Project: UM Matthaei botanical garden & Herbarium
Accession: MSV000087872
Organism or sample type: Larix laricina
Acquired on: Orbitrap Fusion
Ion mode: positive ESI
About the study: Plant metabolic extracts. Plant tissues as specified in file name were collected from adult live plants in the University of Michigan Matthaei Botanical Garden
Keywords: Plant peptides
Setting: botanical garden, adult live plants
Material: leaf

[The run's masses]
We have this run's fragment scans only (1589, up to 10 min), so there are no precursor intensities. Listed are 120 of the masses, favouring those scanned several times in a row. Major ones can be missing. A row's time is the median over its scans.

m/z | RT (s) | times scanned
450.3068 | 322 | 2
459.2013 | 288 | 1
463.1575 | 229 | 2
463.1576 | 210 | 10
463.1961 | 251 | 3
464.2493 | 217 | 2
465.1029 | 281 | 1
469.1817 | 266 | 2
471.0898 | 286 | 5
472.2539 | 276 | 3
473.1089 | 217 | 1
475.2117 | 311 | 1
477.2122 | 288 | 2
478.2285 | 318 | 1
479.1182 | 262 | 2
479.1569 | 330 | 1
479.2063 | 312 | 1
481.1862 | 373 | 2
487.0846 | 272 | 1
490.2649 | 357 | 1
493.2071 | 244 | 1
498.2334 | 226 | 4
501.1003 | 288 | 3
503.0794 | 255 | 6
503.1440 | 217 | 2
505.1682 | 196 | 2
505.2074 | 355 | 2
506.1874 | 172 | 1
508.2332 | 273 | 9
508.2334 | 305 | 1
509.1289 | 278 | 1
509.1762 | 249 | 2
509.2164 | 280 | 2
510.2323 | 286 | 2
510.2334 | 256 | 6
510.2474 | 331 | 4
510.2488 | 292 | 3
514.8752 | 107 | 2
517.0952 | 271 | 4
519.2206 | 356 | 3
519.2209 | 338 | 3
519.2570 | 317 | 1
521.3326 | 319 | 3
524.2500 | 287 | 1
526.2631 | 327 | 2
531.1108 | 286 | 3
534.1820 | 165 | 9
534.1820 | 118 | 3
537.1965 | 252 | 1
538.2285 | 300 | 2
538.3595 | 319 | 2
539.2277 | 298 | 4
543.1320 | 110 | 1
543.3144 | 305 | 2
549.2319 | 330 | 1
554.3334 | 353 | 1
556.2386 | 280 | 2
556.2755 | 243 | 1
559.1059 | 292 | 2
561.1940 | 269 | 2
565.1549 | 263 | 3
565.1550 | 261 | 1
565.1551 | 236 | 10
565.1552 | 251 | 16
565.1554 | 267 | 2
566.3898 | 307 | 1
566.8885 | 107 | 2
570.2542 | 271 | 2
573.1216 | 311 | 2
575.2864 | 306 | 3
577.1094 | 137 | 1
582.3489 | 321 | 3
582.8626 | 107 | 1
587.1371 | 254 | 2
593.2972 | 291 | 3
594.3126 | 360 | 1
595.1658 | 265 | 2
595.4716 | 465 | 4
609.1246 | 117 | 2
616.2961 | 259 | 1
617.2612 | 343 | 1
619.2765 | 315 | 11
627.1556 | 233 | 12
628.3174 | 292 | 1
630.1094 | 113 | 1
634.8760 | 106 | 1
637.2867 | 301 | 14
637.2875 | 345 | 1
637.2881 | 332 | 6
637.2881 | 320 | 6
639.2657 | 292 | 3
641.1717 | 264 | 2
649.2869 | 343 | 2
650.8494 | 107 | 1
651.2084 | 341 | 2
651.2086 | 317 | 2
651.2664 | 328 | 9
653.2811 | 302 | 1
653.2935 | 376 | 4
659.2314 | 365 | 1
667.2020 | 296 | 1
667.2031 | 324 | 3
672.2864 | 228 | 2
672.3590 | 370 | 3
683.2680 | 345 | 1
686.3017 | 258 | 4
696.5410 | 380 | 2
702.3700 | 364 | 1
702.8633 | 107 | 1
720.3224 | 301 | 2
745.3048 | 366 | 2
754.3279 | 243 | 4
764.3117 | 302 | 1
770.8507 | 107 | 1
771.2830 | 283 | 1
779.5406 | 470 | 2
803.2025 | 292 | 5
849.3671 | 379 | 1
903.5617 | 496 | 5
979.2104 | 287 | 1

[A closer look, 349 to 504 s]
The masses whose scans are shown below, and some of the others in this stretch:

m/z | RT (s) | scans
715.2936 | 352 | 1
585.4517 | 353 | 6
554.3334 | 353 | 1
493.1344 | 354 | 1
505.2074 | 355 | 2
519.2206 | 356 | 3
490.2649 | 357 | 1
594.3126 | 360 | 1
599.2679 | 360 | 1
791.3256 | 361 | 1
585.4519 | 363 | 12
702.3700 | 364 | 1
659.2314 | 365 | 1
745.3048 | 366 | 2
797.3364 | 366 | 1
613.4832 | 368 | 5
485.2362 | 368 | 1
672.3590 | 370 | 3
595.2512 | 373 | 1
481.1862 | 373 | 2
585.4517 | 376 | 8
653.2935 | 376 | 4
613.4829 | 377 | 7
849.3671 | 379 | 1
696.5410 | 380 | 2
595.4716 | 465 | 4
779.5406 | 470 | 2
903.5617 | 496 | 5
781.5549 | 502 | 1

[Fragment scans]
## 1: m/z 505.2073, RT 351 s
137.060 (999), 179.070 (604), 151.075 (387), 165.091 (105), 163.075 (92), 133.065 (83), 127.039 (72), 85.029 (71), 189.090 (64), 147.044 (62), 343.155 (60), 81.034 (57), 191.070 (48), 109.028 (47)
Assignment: Composition C26H33O10+; not identified further.
Peak formulas, by exact mass: m/z 343.155 C20H23O5+ loss of C6H10O5 | m/z 191.070 C11H11O3+ | m/z 189.090 C12H13O2+ | m/z 179.070 C10H11O3+ | m/z 165.091 C10H13O2+ | m/z 163.075 C10H11O2+ | m/z 151.075 C9H11O2+ | m/z 147.044 C9H7O2+ | m/z 137.060 C8H9O2+ | m/z 133.065 C9H9O+ | m/z 127.039 C6H7O3+ | m/z 109.028 C6H5O2+ | m/z 85.029 C4H5O2+ | m/z 81.034 C5H5O+

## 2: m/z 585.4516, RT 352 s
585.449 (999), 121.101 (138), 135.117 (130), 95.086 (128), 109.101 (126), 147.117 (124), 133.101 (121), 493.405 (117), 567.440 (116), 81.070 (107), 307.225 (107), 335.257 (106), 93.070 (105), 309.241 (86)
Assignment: Composition C37H61O5+; not identified further.
Peak formulas, by exact mass: m/z 585.449 C37H61O5+ precursor | m/z 567.440 C37H59O4+ loss of H2O | m/z 493.405 C34H53O2+ loss of C3H8O3 | m/z 335.257 C21H35O3+ | m/z 147.117 C11H15+ | m/z 135.117 C10H15+ | m/z 133.101 C10H13+ | m/z 121.101 C9H13+ | m/z 109.101 C8H13+ | m/z 95.086 C7H11+ | m/z 93.070 C7H9+ | m/z 81.070 C6H9+

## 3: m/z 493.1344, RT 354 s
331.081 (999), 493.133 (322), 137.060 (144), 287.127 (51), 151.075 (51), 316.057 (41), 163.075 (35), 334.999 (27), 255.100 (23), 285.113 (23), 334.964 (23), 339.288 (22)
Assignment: Composition C23H25O12+; not identified further.
Peak formulas, by exact mass: m/z 493.133 C23H25O12+ precursor | m/z 331.081 C17H15O7+ loss of C6H10O5 | m/z 287.127 C17H19O4+ | m/z 151.075 C9H11O2+ | m/z 137.060 C8H9O2+

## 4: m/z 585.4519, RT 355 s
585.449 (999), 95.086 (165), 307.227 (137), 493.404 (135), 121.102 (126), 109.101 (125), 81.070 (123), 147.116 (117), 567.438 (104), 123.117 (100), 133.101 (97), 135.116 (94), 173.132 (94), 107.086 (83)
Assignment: Composition C37H61O5+; not identified further.
Peak formulas, by exact mass: m/z 585.449 C37H61O5+ precursor | m/z 493.404 C34H53O2+ loss of C3H8O3 | m/z 307.227 C19H31O3+ | m/z 173.132 C13H17+ | m/z 147.116 C11H15+ | m/z 135.116 C10H15+ | m/z 133.101 C10H13+ | m/z 123.117 C9H15+ | m/z 121.102 C9H13+ | m/z 109.101 C8H13+ | m/z 107.086 C8H11+ | m/z 95.086 C7H11+ | m/z 81.070 C6H9+

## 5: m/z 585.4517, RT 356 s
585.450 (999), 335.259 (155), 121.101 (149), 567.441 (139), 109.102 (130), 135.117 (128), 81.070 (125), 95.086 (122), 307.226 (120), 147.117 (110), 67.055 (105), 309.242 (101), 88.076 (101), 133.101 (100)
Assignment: Best ion formula, uncertain: C37H61O5+.
Peak formulas, by exact mass: m/z 585.450 C37H61O5+ precursor | m/z 567.441 C37H59O4+ loss of H2O | m/z 335.259 C21H35O3+ | m/z 309.242 C19H33O3+ | m/z 307.226 C19H31O3+ | m/z 147.117 C11H15+ | m/z 135.117 C10H15+ | m/z 133.101 C10H13+ | m/z 121.101 C9H13+ | m/z 109.102 C8H13+ | m/z 95.086 C7H11+ | m/z 81.070 C6H9+ | m/z 67.055 C5H7+

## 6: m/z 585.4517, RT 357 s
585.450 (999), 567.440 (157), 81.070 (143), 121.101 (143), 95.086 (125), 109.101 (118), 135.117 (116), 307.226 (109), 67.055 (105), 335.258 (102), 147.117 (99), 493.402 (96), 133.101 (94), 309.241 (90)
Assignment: Composition C37H61O5+; not identified further.
Peak formulas, by exact mass: m/z 585.450 C37H61O5+ precursor | m/z 567.440 C37H59O4+ loss of H2O | m/z 335.258 C21H35O3+ | m/z 309.241 C19H33O3+ | m/z 307.226 C19H31O3+ | m/z 147.117 C11H15+ | m/z 135.117 C10H15+ | m/z 133.101 C10H13+ | m/z 121.101 C9H13+ | m/z 109.101 C8H13+ | m/z 95.086 C7H11+ | m/z 81.070 C6H9+ | m/z 67.055 C5H7+

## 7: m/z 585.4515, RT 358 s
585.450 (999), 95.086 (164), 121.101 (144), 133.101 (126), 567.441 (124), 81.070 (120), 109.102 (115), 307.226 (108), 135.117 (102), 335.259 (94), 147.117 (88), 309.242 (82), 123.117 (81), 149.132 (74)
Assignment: Composition C37H61O5+; not identified further.
Peak formulas, by exact mass: m/z 585.450 C37H61O5+ precursor | m/z 567.441 C37H59O4+ loss of H2O | m/z 335.259 C21H35O3+ | m/z 309.242 C19H33O3+ | m/z 307.226 C19H31O3+ | m/z 149.132 C11H17+ | m/z 147.117 C11H15+ | m/z 135.117 C10H15+ | m/z 133.101 C10H13+ | m/z 123.117 C9H15+ | m/z 121.101 C9H13+ | m/z 109.102 C8H13+ | m/z 95.086 C7H11+ | m/z 81.070 C6H9+

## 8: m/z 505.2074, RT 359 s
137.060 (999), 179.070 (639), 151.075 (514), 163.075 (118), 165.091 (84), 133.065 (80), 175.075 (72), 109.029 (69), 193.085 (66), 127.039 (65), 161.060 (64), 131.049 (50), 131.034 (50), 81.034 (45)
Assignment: Composition C26H33O10+; not identified further.
Peak formulas, by exact mass: m/z 193.085 C11H13O3+ | m/z 179.070 C10H11O3+ | m/z 175.075 C11H11O2+ | m/z 165.091 C10H13O2+ | m/z 163.075 C10H11O2+ | m/z 161.060 C10H9O2+ | m/z 151.075 C9H11O2+ | m/z 137.060 C8H9O2+ | m/z 133.065 C9H9O+ | m/z 131.049 C9H7O+ | m/z 131.034 C5H7O4+ | m/z 127.039 C6H7O3+ | m/z 109.029 C6H5O2+ | m/z 81.034 C5H5O+

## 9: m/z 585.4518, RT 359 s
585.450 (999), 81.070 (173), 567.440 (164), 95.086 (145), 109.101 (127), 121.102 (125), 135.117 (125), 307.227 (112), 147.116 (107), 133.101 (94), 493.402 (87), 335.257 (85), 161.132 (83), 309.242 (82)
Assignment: Composition C37H61O5+; not identified further.
Peak formulas, by exact mass: m/z 585.450 C37H61O5+ precursor | m/z 567.440 C37H59O4+ loss of H2O | m/z 493.402 C34H53O2+ loss of C3H8O3 | m/z 335.257 C21H35O3+ | m/z 309.242 C19H33O3+ | m/z 307.227 C19H31O3+ | m/z 161.132 C12H17+ | m/z 147.116 C11H15+ | m/z 135.117 C10H15+ | m/z 133.101 C10H13+ | m/z 121.102 C9H13+ | m/z 109.101 C8H13+ | m/z 95.086 C7H11+ | m/z 81.070 C6H9+

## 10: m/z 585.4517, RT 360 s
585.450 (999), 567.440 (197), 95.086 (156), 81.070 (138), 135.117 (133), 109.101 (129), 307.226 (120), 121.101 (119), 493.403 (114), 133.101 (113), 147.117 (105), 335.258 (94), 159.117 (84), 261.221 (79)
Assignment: Composition C37H61O5+; not identified further.
Peak formulas, by exact mass: m/z 585.450 C37H61O5+ precursor | m/z 567.440 C37H59O4+ loss of H2O | m/z 493.403 C34H53O2+ loss of C3H8O3 | m/z 335.258 C21H35O3+ | m/z 307.226 C19H31O3+ | m/z 261.221 C18H29O+ | m/z 159.117 C12H15+ | m/z 147.117 C11H15+ | m/z 135.117 C10H15+ | m/z 133.101 C10H13+ | m/z 121.101 C9H13+ | m/z 109.101 C8H13+ | m/z 95.086 C7H11+ | m/z 81.070 C6H9+

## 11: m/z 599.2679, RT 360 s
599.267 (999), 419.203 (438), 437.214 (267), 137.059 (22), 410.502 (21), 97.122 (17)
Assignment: Composition C27H44NaO13+; not identified further.
Peak formulas, by exact mass: m/z 599.267 C27H44NaO13+ precursor | m/z 437.214 C21H34NaO8+ loss of C6H10O5 | m/z 419.203 C21H32NaO7+ loss of C6H12O6

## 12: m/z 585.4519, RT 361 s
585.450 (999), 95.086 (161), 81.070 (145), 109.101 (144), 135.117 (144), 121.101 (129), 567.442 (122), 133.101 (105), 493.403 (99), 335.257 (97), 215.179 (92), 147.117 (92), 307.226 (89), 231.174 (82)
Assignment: Composition C37H61O5+; not identified further.
Peak formulas, by exact mass: m/z 585.450 C37H61O5+ precursor | m/z 567.442 C37H59O4+ loss of H2O | m/z 493.403 C34H53O2+ loss of C3H8O3 | m/z 335.257 C21H35O3+ | m/z 307.226 C19H31O3+ | m/z 231.174 C16H23O+ | m/z 215.179 C16H23+ | m/z 147.117 C11H15+ | m/z 135.117 C10H15+ | m/z 133.101 C10H13+ | m/z 121.101 C9H13+ | m/z 109.101 C8H13+ | m/z 95.086 C7H11+ | m/z 81.070 C6H9+

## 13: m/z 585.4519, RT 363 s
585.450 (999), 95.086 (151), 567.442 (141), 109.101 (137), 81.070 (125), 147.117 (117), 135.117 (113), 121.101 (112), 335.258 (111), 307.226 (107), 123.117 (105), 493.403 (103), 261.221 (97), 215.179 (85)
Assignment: Composition C37H61O5+; not identified further.
Peak formulas, by exact mass: m/z 585.450 C37H61O5+ precursor | m/z 567.442 C37H59O4+ loss of H2O | m/z 493.403 C34H53O2+ loss of C3H8O3 | m/z 335.258 C21H35O3+ | m/z 307.226 C19H31O3+ | m/z 261.221 C18H29O+ | m/z 215.179 C16H23+ | m/z 147.117 C11H15+ | m/z 135.117 C10H15+ | m/z 123.117 C9H15+ | m/z 121.101 C9H13+ | m/z 109.101 C8H13+ | m/z 95.086 C7H11+ | m/z 81.070 C6H9+

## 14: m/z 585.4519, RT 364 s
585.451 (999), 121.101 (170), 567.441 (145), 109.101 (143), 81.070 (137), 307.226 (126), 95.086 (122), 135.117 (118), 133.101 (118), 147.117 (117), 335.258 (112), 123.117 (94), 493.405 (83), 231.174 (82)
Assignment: Composition C37H61O5+; not identified further.
Peak formulas, by exact mass: m/z 585.451 C37H61O5+ precursor | m/z 567.441 C37H59O4+ loss of H2O | m/z 493.405 C34H53O2+ loss of C3H8O3 | m/z 335.258 C21H35O3+ | m/z 307.226 C19H31O3+ | m/z 231.174 C16H23O+ | m/z 147.117 C11H15+ | m/z 135.117 C10H15+ | m/z 133.101 C10H13+ | m/z 123.117 C9H15+ | m/z 121.101 C9H13+ | m/z 109.101 C8H13+ | m/z 95.086 C7H11+ | m/z 81.070 C6H9+

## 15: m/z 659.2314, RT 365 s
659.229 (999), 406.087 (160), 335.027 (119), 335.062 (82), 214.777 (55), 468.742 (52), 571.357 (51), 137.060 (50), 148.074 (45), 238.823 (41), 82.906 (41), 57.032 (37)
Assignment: Ion C31H40NaO14+, likely [M+Na]+ of C31H40O14; structure open. This scan alone may not settle the call.
Peak formulas, by exact mass: m/z 659.229 C31H40NaO14+ precursor | m/z 406.087 C17H19NaO10+• | m/z 335.062 C12H15O11+ | m/z 335.027 C11H11O12+ | m/z 137.060 C8H9O2+

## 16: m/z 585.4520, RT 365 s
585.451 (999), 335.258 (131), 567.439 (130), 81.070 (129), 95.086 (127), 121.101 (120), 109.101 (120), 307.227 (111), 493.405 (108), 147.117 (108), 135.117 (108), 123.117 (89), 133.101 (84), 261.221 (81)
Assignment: Composition C37H61O5+; not identified further.
Peak formulas, by exact mass: m/z 585.451 C37H61O5+ precursor | m/z 567.439 C37H59O4+ loss of H2O | m/z 493.405 C34H53O2+ loss of C3H8O3 | m/z 335.258 C21H35O3+ | m/z 307.227 C19H31O3+ | m/z 261.221 C18H29O+ | m/z 147.117 C11H15+ | m/z 135.117 C10H15+ | m/z 133.101 C10H13+ | m/z 123.117 C9H15+ | m/z 121.101 C9H13+ | m/z 109.101 C8H13+ | m/z 95.086 C7H11+ | m/z 81.070 C6H9+

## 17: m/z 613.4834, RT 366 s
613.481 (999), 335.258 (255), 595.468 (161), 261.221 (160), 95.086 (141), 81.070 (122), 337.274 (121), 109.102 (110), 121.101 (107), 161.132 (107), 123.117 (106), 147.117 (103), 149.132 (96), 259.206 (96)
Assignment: Ion C39H65O5+, likely [M+H]+ of C39H64O5; structure open. Class: Glycerolipids.
Peak formulas, by exact mass: m/z 613.481 C39H65O5+ precursor | m/z 337.274 C21H37O3+ | m/z 335.258 C21H35O3+ | m/z 261.221 C18H29O+ | m/z 259.206 C18H27O+ | m/z 161.132 C12H17+ | m/z 149.132 C11H17+ | m/z 147.117 C11H15+ | m/z 123.117 C9H15+ | m/z 121.101 C9H13+ | m/z 109.102 C8H13+ | m/z 95.086 C7H11+ | m/z 81.070 C6H9+

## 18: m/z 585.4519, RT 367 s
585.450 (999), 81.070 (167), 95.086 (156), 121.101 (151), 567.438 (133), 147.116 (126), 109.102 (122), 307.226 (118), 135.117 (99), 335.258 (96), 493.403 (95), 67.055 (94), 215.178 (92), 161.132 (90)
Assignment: Composition C37H61O5+; not identified further.
Peak formulas, by exact mass: m/z 585.450 C37H61O5+ precursor | m/z 493.403 C34H53O2+ loss of C3H8O3 | m/z 335.258 C21H35O3+ | m/z 307.226 C19H31O3+ | m/z 161.132 C12H17+ | m/z 147.116 C11H15+ | m/z 135.117 C10H15+ | m/z 121.101 C9H13+ | m/z 109.102 C8H13+ | m/z 95.086 C7H11+ | m/z 81.070 C6H9+ | m/z 67.055 C5H7+

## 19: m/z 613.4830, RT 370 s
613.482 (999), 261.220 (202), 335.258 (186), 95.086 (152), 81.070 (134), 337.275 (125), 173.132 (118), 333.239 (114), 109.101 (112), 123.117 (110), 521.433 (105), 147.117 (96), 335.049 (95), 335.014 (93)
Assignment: Ion C39H65O5+, likely [M+H]+ of C39H64O5; structure open. Class: Glycerolipids.
Peak formulas, by exact mass: m/z 613.482 C39H65O5+ precursor | m/z 521.433 C36H57O2+ loss of C3H8O3 | m/z 337.275 C21H37O3+ | m/z 335.258 C21H35O3+ | m/z 261.220 C18H29O+ | m/z 173.132 C13H17+ | m/z 147.117 C11H15+ | m/z 123.117 C9H15+ | m/z 109.101 C8H13+ | m/z 95.086 C7H11+ | m/z 81.070 C6H9+

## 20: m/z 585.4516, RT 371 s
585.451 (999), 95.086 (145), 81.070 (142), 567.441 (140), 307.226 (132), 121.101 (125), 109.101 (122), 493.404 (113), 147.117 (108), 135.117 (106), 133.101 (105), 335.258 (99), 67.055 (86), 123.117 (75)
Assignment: Composition C37H61O5+; not identified further.
Peak formulas, by exact mass: m/z 585.451 C37H61O5+ precursor | m/z 567.441 C37H59O4+ loss of H2O | m/z 493.404 C34H53O2+ loss of C3H8O3 | m/z 335.258 C21H35O3+ | m/z 307.226 C19H31O3+ | m/z 147.117 C11H15+ | m/z 135.117 C10H15+ | m/z 133.101 C10H13+ | m/z 123.117 C9H15+ | m/z 121.101 C9H13+ | m/z 109.101 C8H13+ | m/z 95.086 C7H11+ | m/z 81.070 C6H9+ | m/z 67.055 C5H7+

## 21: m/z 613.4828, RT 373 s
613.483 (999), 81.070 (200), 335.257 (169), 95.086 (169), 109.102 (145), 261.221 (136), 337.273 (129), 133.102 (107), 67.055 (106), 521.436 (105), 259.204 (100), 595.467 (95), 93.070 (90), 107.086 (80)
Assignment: Ion C39H65O5+, likely [M+H]+ of C39H64O5; structure open.
Peak formulas, by exact mass: m/z 613.483 C39H65O5+ precursor | m/z 521.436 C36H57O2+ loss of C3H8O3 | m/z 337.273 C21H37O3+ | m/z 335.257 C21H35O3+ | m/z 261.221 C18H29O+ | m/z 133.102 C10H13+ | m/z 109.102 C8H13+ | m/z 107.086 C8H11+ | m/z 95.086 C7H11+ | m/z 93.070 C7H9+ | m/z 81.070 C6H9+ | m/z 67.055 C5H7+

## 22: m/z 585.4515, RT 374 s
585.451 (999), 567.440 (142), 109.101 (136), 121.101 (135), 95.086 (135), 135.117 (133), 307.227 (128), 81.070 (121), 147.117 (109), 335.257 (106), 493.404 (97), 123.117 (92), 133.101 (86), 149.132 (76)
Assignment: Composition C37H61O5+; not identified further.
Peak formulas, by exact mass: m/z 585.451 C37H61O5+ precursor | m/z 567.440 C37H59O4+ loss of H2O | m/z 493.404 C34H53O2+ loss of C3H8O3 | m/z 335.257 C21H35O3+ | m/z 307.227 C19H31O3+ | m/z 149.132 C11H17+ | m/z 147.117 C11H15+ | m/z 135.117 C10H15+ | m/z 133.101 C10H13+ | m/z 123.117 C9H15+ | m/z 121.101 C9H13+ | m/z 109.101 C8H13+ | m/z 95.086 C7H11+ | m/z 81.070 C6H9+

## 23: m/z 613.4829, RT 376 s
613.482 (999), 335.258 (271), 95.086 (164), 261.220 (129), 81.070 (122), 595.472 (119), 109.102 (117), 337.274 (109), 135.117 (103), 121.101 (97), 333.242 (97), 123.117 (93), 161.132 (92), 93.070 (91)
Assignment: Ion C39H65O5+, likely [M+H]+ of C39H64O5; structure open.
Peak formulas, by exact mass: m/z 613.482 C39H65O5+ precursor | m/z 595.472 C39H63O4+ loss of H2O | m/z 337.274 C21H37O3+ | m/z 335.258 C21H35O3+ | m/z 333.242 C21H33O3+ | m/z 261.220 C18H29O+ | m/z 161.132 C12H17+ | m/z 135.117 C10H15+ | m/z 123.117 C9H15+ | m/z 121.101 C9H13+ | m/z 109.102 C8H13+ | m/z 95.086 C7H11+ | m/z 93.070 C7H9+ | m/z 81.070 C6H9+

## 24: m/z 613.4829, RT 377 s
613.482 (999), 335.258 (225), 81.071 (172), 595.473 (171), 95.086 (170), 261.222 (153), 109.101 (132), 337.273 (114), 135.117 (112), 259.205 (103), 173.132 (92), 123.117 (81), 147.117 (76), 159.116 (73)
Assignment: Ion C39H65O5+, likely [M+H]+ of C39H64O5; structure open. Class: Glycerolipids.
Peak formulas, by exact mass: m/z 613.482 C39H65O5+ precursor | m/z 595.473 C39H63O4+ loss of H2O | m/z 337.273 C21H37O3+ | m/z 335.258 C21H35O3+ | m/z 261.222 C18H29O+ | m/z 259.205 C18H27O+ | m/z 173.132 C13H17+ | m/z 159.116 C12H15+ | m/z 147.117 C11H15+ | m/z 135.117 C10H15+ | m/z 123.117 C9H15+ | m/z 109.101 C8H13+ | m/z 95.086 C7H11+ | m/z 81.071 C6H9+

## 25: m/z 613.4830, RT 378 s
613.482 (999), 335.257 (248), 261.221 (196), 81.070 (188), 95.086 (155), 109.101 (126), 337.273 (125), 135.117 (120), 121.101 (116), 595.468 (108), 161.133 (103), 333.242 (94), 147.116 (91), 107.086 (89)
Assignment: Ion C39H65O5+, likely [M+H]+ of C39H64O5; structure open.
Peak formulas, by exact mass: m/z 613.482 C39H65O5+ precursor | m/z 337.273 C21H37O3+ | m/z 335.257 C21H35O3+ | m/z 333.242 C21H33O3+ | m/z 261.221 C18H29O+ | m/z 161.133 C12H17+ | m/z 147.116 C11H15+ | m/z 135.117 C10H15+ | m/z 121.101 C9H13+ | m/z 109.101 C8H13+ | m/z 107.086 C8H11+ | m/z 95.086 C7H11+ | m/z 81.070 C6H9+

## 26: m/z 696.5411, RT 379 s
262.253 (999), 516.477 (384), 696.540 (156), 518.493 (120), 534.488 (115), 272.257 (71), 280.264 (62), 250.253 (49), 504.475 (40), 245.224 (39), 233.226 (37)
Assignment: Ion C40H74NO8+, likely [M+H]+ of C40H73NO8; structure open.
Peak formulas, by exact mass: m/z 696.540 C40H74NO8+ precursor | m/z 534.488 C34H64NO3+ loss of C6H10O5 | m/z 518.493 C34H64NO2+ loss of C6H10O6 | m/z 516.477 C34H62NO2+ loss of C6H12O6 | m/z 280.264 C18H34NO+ | m/z 272.257 C16H34NO2+ | m/z 262.253 C18H32N+ | m/z 250.253 C17H32N+

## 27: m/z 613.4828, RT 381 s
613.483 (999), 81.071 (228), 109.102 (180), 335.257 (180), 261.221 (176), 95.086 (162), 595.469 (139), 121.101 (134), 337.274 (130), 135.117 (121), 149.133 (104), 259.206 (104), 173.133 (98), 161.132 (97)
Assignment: Ion C39H65O5+, likely [M+H]+ of C39H64O5; structure open. Class: Glycerolipids.
Peak formulas, by exact mass: m/z 613.483 C39H65O5+ precursor | m/z 337.274 C21H37O3+ | m/z 335.257 C21H35O3+ | m/z 261.221 C18H29O+ | m/z 259.206 C18H27O+ | m/z 173.133 C13H17+ | m/z 161.132 C12H17+ | m/z 149.133 C11H17+ | m/z 135.117 C10H15+ | m/z 121.101 C9H13+ | m/z 109.102 C8H13+ | m/z 95.086 C7H11+ | m/z 81.071 C6H9+

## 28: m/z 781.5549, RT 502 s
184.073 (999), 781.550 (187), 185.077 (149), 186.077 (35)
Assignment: Likely the lipid PC 36:5 (C44H78NO8P, [M+H]+). What was isolated is the M+1 isotope of that ion.

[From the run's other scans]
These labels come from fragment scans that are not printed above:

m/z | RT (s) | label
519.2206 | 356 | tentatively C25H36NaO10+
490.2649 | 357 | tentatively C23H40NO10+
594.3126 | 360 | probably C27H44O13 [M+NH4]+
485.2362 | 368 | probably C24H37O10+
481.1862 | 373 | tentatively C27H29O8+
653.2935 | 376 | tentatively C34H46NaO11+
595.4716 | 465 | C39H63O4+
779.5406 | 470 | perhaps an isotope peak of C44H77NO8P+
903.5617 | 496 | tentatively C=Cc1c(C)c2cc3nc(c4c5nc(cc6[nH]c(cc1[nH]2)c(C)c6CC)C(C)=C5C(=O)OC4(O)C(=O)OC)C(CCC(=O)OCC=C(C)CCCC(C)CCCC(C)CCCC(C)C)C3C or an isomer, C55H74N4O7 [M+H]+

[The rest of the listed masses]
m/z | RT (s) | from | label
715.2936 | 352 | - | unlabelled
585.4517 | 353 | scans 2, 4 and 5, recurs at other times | C37H61O5+ (perhaps background, or a peak's tail)
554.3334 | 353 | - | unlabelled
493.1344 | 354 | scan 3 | C23H25O12+
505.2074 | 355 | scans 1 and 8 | C26H33O10+
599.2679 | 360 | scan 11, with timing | probably [M+Na]+ of the molecule that gives 594.3126 (C27H44O13)
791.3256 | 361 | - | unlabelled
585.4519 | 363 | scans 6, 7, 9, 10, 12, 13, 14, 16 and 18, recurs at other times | C37H61O5+ (perhaps background, or a peak's tail)
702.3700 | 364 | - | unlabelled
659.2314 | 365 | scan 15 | probably C31H40O14 [M+Na]+
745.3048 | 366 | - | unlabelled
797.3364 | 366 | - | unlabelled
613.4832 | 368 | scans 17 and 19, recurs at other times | probably C39H64O5 [M+H]+ (perhaps background, or a peak's tail)
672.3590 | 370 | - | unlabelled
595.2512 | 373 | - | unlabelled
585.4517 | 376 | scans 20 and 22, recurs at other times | C37H61O5+ (perhaps background, or a peak's tail)
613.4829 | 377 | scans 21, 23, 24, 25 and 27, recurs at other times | probably C39H64O5 [M+H]+ (perhaps background, or a peak's tail)
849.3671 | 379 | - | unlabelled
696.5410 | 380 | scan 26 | probably C40H73NO8 [M+H]+
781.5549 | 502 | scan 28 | perhaps an isotope peak of C44H79NO8P+

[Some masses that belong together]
- At 360 s, 2 masses probably come from one molecule, C27H44O13: 594.3126 [M+NH4]+ and 599.2679 [M+Na]+.